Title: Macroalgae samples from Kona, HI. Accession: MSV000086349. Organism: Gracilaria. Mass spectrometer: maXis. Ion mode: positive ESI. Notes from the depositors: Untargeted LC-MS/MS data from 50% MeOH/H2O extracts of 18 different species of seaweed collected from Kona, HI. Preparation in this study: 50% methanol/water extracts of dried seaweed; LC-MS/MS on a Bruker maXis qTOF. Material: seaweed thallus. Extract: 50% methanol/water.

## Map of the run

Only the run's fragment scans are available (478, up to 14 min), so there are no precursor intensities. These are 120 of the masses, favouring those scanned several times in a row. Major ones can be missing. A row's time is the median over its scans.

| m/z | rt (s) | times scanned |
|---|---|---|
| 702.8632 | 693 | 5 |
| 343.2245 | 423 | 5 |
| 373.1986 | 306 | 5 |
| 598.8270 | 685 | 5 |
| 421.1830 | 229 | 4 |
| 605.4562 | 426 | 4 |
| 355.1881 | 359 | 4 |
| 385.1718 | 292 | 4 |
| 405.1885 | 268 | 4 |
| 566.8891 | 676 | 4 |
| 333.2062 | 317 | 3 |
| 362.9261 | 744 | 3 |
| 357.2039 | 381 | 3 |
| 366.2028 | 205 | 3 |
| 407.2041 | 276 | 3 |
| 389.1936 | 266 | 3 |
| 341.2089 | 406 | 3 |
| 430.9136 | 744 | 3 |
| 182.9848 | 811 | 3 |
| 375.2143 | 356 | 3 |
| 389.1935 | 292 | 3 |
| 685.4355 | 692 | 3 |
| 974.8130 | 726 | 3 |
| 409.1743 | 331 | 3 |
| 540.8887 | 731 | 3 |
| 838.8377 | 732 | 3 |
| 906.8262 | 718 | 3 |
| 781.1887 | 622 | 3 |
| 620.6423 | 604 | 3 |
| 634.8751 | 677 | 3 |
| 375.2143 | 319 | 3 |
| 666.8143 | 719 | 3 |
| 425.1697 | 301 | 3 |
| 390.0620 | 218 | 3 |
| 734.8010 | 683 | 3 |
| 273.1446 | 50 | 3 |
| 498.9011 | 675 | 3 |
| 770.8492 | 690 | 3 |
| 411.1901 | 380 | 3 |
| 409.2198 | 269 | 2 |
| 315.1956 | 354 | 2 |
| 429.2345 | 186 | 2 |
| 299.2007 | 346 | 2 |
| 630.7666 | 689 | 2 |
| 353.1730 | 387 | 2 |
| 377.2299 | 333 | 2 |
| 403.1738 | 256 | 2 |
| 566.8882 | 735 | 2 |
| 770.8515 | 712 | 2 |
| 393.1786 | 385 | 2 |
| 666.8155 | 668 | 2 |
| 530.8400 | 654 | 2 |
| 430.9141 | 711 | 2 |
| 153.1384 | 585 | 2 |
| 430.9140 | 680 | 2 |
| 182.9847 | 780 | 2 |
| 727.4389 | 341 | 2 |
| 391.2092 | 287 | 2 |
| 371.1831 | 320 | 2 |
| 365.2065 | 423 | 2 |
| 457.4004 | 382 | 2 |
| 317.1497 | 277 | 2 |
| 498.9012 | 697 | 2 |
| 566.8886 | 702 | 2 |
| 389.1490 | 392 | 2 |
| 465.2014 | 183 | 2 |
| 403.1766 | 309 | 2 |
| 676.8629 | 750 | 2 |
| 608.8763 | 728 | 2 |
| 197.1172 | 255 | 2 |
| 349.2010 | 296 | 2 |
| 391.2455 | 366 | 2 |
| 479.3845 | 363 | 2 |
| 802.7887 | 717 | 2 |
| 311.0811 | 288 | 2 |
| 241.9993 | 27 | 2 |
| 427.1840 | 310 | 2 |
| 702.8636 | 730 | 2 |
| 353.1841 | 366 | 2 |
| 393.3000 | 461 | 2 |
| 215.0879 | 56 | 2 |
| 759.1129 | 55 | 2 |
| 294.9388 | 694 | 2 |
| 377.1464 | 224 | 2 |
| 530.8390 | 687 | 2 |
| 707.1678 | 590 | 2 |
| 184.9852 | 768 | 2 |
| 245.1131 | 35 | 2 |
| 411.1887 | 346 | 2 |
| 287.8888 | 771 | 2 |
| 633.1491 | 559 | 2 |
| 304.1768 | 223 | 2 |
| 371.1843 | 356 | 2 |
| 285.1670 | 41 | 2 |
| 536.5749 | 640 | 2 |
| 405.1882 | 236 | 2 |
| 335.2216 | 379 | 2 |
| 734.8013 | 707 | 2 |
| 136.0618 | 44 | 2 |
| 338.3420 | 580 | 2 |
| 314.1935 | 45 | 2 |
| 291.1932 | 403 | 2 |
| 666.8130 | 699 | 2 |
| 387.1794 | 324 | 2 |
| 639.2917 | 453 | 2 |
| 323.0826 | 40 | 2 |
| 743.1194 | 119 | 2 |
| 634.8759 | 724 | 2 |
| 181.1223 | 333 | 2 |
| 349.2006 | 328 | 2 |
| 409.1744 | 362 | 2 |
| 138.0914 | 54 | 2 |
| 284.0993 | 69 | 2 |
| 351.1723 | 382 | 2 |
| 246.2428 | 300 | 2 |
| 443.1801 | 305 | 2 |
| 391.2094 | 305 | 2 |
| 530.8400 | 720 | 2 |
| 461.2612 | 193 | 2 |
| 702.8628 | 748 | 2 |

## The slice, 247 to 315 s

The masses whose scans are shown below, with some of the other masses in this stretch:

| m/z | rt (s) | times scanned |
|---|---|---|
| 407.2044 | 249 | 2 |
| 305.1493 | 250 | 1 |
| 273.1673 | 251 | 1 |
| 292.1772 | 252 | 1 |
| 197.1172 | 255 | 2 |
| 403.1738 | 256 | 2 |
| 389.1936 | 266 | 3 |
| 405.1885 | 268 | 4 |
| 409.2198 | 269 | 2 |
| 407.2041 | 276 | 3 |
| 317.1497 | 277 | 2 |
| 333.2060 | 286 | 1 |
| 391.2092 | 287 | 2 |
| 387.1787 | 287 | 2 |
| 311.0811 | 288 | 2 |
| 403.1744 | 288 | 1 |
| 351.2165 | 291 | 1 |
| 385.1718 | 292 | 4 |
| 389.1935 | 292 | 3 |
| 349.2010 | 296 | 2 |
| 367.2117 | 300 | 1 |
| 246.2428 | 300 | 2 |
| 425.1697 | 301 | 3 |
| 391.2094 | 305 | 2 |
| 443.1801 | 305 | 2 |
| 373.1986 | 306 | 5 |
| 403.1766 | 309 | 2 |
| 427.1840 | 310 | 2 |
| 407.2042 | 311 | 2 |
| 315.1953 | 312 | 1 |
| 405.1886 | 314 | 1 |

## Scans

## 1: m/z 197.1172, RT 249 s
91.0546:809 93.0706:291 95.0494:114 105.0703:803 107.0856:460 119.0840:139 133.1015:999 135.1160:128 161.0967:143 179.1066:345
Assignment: Neutral formula C11H16O3 ([M+H]+); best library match Loliolide, SMILES CC1(C)CC(O)CC2(C)OC(=O)C=C12.
Peaks:
- 91.0546 = C7H7+
- 93.0706 = C7H9+
- 95.0494 = C6H7O+
- 105.0703 = C8H9+ (C3H8O3 lost)
- 107.0856 = C8H11+ (C3H6O3 lost)
- 133.1015 = C10H13+ (CH2O2 + H2O lost)
- 161.0967 = C11H13O+ (2 H2O lost)
- 179.1066 = C11H15O2+ (H2O lost)

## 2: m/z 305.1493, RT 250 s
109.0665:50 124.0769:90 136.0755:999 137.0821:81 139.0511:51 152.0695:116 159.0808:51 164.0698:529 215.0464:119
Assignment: Composition C16H21N2O4+; not identified further. A better scan would help confirm this. (p = 0.93).
Peaks:
- 136.0755 = C8H10NO+
- 139.0511 = C6H7N2O2+
- 159.0808 = C11H11O+
- 164.0698 = C9H10NO2+

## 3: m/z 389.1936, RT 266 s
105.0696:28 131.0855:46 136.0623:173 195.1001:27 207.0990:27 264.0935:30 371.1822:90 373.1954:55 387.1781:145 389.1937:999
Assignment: Small ions: 131.0855 C10H11+, 105.0696 C8H9+.

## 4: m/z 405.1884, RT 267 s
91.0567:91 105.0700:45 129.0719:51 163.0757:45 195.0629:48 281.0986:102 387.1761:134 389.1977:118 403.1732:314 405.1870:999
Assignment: Tentative composition C20H30NaO7+.

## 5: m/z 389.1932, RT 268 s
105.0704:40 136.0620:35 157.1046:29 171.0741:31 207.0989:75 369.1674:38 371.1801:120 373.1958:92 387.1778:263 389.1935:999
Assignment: Tentative composition C20H30NaO6+.

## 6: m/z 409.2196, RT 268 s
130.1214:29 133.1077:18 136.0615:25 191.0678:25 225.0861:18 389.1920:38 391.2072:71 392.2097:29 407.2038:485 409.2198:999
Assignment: Composition C20H34NaO7+; not identified further. A better scan would help confirm this.

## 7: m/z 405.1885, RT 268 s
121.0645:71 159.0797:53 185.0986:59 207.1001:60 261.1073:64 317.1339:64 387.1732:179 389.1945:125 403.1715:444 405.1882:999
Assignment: Tentative composition C20H30NaO7+.

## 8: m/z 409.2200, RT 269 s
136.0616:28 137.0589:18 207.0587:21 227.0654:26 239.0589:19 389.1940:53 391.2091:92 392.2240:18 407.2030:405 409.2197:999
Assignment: Composition C20H34NaO7+; not identified further. A better scan would help confirm this.

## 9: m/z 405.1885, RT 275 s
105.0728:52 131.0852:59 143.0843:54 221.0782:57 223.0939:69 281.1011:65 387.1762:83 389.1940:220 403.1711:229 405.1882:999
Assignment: Tentative composition C20H30NaO7+.

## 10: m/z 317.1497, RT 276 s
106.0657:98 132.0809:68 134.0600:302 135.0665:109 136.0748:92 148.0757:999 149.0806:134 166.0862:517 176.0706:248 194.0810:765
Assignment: C17H21N2O4+; most likely C17H20N2O4 as [M+H]+. No structure assigned. (p = 0.86).
Ranked candidates for C17H20N2O4 [M+H]+:
- Cc1c(C=O)[nH]c(Cc2[nH]c(C=O)c(C)c2CCC(=O)O)c1C (in silico) 0.13
- Cc1c(C=O)[nH]c(Cc2[nH]c(C=O)c(CCC(=O)O)c2C)c1C (in silico) 0.03
- other 0.84
Peaks:
- 106.0657 = C7H8N+
- 132.0809 = C9H10N+
- 134.0600 = C8H8NO+
- 148.0757 = C9H10NO+
- 166.0862 = C9H12NO2+
- 176.0706 = C10H10NO2+
- 194.0810 = C10H12NO3+

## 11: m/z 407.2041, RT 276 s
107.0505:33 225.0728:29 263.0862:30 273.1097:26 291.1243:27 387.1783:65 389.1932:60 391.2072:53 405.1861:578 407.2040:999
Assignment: Tentative composition C20H32NaO7+. This ion alone may not settle the call.

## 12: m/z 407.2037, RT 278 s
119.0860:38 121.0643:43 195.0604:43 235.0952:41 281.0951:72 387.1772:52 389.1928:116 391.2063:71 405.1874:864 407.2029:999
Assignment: Tentative composition C20H32NaO7+. This ion alone may not settle the call.

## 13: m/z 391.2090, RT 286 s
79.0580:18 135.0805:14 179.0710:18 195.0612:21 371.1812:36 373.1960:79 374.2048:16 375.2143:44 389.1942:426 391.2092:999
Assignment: C20H32NaO6+; most likely C20H32O6 as [M+Na]+. No structure assigned.

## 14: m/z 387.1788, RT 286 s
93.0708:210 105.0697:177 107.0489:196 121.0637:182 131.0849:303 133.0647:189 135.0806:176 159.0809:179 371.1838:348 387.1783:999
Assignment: Tentative composition C20H28NaO6+. A better scan would help confirm this. (p = 0.79).
Peaks:
- 93.0708 = C7H9+
- 105.0697 = C8H9+
- 107.0489 = C7H7O+
- 131.0849 = C10H11+
- 133.0647 = C9H9O+
- 135.0806 = C9H11O+
- 159.0809 = C11H11O+
- 387.1783 = C20H28NaO6+ (precursor)

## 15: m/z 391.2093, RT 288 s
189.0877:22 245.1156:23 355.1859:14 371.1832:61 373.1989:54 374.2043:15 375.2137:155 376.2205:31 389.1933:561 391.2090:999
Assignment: C20H32NaO6+; most likely C20H32O6 as [M+Na]+. No structure assigned.

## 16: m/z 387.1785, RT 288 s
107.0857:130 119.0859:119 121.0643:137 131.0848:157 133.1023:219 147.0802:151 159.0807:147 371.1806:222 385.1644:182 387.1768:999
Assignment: Tentative composition C20H28NaO6+. A better scan would help confirm this. (p = 0.78).
Peaks:
- 107.0857 = C8H11+
- 119.0859 = C9H11+
- 121.0643 = C8H9O+
- 131.0848 = C10H11+
- 133.1023 = C10H13+
- 147.0802 = C10H11O+
- 159.0807 = C11H11O+
- 387.1768 = C20H28NaO6+ (precursor)

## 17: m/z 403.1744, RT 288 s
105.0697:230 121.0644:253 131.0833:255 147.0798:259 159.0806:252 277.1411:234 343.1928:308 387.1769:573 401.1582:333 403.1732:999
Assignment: Small ions: 105.0697 C8H9+.

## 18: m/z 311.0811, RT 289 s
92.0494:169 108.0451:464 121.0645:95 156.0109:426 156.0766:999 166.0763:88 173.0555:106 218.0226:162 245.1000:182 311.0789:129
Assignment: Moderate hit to Sulfadimethoxine, COc1cc(NS(=O)(=O)c2ccc(N)cc2)nc(OC)n1; C12H14N4O4S as [M+H]+. The formula is firmer than the structure. Ambiguous: Sulfadoxine (COc1ncnc(NS(=O)(=O)c2ccc(N)cc2)c1OC) fits too.
Peaks:
- 92.0494 = C6H6N+
- 108.0451 = C6H6NO+
- 156.0109 = C6H6NO2S+
- 156.0766 = C6H10N3O2+
- 173.0555 = C6H9N2O4+
- 218.0226 = C6H8N3O4S+ (C6H7N lost)
- 311.0789 = C12H15N4O4S+ (precursor)

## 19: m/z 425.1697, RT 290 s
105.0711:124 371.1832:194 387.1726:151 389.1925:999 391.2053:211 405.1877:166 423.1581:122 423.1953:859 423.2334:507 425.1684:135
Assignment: C20H31ClNaO6+; most likely C20H31ClO6 as [M+Na]+. No structure assigned.

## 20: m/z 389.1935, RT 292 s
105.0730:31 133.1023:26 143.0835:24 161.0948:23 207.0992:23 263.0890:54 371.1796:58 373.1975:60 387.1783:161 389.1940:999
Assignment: Composition C20H30NaO6+; not identified further.

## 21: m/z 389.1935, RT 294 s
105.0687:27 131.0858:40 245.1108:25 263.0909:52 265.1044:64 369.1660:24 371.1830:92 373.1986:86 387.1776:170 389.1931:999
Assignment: C20H30NaO6+; most likely C20H30O6 as [M+Na]+. No structure assigned.

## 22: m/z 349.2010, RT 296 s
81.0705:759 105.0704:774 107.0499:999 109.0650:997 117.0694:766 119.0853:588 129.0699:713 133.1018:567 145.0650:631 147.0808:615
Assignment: C20H29O5+; most likely C20H28O5 as [M+H]+. No structure assigned. (p = 0.72).
Ranked candidates for C20H28O5 [M+H]+:
- CCC=CCC1C(=O)C=CC1(CCCCC1CCC(=O)O1)OC(C)=O 0.07
- other 0.93
Peaks:
- 81.0705 = C6H9+
- 105.0704 = C8H9+
- 107.0499 = C7H7O+
- 109.0650 = C7H9O+
- 117.0694 = C9H9+
- 119.0853 = C9H11+
- 129.0699 = C10H9+
- 133.1018 = C10H13+
- 145.0650 = C10H9O+
- 147.0808 = C10H11O+

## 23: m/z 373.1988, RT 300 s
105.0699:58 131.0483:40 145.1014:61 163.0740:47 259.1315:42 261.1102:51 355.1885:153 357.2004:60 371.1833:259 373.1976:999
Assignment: C20H30NaO5+; most likely C20H30O5 as [M+Na]+. No structure assigned. (p = 0.99).
Peaks:
- 105.0699 = C8H9+
- 131.0483 = C9H7O+
- 145.1014 = C11H13+
- 163.0740 = C8H12NaO2+
- 259.1315 = C14H20NaO3+
- 261.1102 = C13H18NaO4+
- 355.1885 = C20H28NaO4+ (H2O lost)
- 373.1976 = C20H30NaO5+ (precursor)

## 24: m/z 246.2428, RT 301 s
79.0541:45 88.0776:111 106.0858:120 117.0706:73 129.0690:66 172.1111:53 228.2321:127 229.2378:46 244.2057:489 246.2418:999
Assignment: Composition C14H32NO2+; not identified further.

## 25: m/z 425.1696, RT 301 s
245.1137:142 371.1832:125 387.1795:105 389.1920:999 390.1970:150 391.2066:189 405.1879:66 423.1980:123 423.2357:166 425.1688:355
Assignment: C20H31ClNaO6+; most likely C20H31ClO6 as [M+Na]+. No structure assigned.

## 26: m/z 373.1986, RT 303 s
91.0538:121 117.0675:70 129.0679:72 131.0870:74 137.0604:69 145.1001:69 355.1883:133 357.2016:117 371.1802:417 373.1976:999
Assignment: Composition C20H30NaO5+; not identified further.

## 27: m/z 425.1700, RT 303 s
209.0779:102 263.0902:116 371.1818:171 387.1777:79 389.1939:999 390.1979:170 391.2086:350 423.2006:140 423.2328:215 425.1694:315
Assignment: C20H31ClNaO6+; most likely C20H31ClO6 as [M+Na]+. No structure assigned. (p = 0.79).
Peaks:
- 209.0779 = C9H14NaO4+
- 263.0902 = C12H16NaO5+
- 389.1939 = C20H30NaO6+ (HCl lost)
- 425.1694 = C20H31ClNaO6+ (precursor)

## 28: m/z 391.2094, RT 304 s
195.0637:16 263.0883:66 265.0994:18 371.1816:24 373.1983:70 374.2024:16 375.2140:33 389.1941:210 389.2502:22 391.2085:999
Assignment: C20H32NaO6+; most likely C20H32O6 as [M+Na]+. No structure assigned.

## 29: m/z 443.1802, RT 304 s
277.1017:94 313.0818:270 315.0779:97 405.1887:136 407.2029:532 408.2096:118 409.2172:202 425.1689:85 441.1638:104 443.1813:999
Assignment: Tentative composition C20H33ClNaO7+. This ion alone may not settle the call.

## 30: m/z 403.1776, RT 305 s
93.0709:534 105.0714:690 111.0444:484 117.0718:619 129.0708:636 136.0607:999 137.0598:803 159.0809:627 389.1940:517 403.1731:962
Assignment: Small ions: 129.0708 C10H9+, 111.0444 C6H7O2+.

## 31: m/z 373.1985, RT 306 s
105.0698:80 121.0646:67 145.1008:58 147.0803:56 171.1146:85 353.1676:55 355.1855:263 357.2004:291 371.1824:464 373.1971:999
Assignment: Composition C20H30NaO5+; not identified further.

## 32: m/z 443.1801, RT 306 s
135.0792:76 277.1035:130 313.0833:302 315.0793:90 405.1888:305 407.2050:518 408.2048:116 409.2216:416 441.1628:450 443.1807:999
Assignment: Losses from the precursor: HCl to 407.2050.

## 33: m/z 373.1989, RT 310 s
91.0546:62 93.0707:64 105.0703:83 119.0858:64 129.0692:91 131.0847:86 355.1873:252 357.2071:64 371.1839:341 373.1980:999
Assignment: Composition C20H30NaO5+; not identified further. (p = 0.93).
Peaks:
- 91.0546 = C7H7+
- 93.0707 = C7H9+
- 105.0703 = C8H9+
- 119.0858 = C9H11+
- 129.0692 = C10H9+
- 131.0847 = C10H11+
- 355.1873 = C20H28NaO4+ (H2O lost)
- 373.1980 = C20H30NaO5+ (precursor)

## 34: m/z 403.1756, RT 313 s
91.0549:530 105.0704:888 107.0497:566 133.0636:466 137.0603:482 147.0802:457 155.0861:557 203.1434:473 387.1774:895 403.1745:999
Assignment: C22H27O7+; most likely C22H26O7 as [M+H]+. No structure assigned. (p = 0.77).
Peaks:
- 91.0549 = C7H7+
- 105.0704 = C8H9+
- 107.0497 = C7H7O+
- 137.0603 = C8H9O2+
- 147.0802 = C10H11O+
- 155.0861 = C12H11+
- 203.1434 = C14H19O+
- 403.1745 = C22H27O7+ (precursor)

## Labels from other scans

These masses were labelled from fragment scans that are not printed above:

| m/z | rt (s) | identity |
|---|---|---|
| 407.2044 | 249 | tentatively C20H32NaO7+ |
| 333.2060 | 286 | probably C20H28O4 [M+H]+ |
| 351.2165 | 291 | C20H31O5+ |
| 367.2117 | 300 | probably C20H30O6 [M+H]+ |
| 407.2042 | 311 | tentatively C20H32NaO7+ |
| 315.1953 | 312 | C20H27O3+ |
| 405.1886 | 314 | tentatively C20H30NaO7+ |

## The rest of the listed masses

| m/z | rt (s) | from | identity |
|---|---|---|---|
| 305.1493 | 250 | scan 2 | probably C16H21N2O4+ |
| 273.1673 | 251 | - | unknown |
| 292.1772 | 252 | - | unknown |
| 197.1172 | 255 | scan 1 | putatively Loliolide, C11H16O3 [M+H]+ |
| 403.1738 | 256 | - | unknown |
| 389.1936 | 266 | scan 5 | tentatively C20H30NaO6+ |
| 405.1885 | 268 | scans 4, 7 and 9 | tentatively C20H30NaO7+ |
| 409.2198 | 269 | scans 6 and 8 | probably C20H34NaO7+ |
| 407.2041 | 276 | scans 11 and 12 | tentatively C20H32NaO7+ |
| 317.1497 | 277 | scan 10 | probably C17H20N2O4 [M+H]+ |
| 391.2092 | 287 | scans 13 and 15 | probably C20H32O6 [M+Na]+ |
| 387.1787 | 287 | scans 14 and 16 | tentatively C20H28NaO6+ |
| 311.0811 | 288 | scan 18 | tentatively Sulfadimethoxine or an isomer, C12H14N4O4S [M+H]+, often an added standard |
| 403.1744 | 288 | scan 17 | unknown |
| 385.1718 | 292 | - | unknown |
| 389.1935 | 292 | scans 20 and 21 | probably C20H30O6 [M+Na]+ |
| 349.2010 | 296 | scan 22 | probably C20H28O5 [M+H]+ |
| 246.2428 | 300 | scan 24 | probably C14H32NO2+ |
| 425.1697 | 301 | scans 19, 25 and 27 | probably C20H31ClO6 [M+Na]+ |
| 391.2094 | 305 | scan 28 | probably C20H32O6 [M+Na]+ |
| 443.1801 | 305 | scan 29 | tentatively C20H33ClNaO7+ |
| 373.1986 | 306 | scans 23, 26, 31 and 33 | probably C20H30O5 [M+Na]+ |
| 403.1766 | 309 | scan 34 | probably C22H26O7 [M+H]+ |
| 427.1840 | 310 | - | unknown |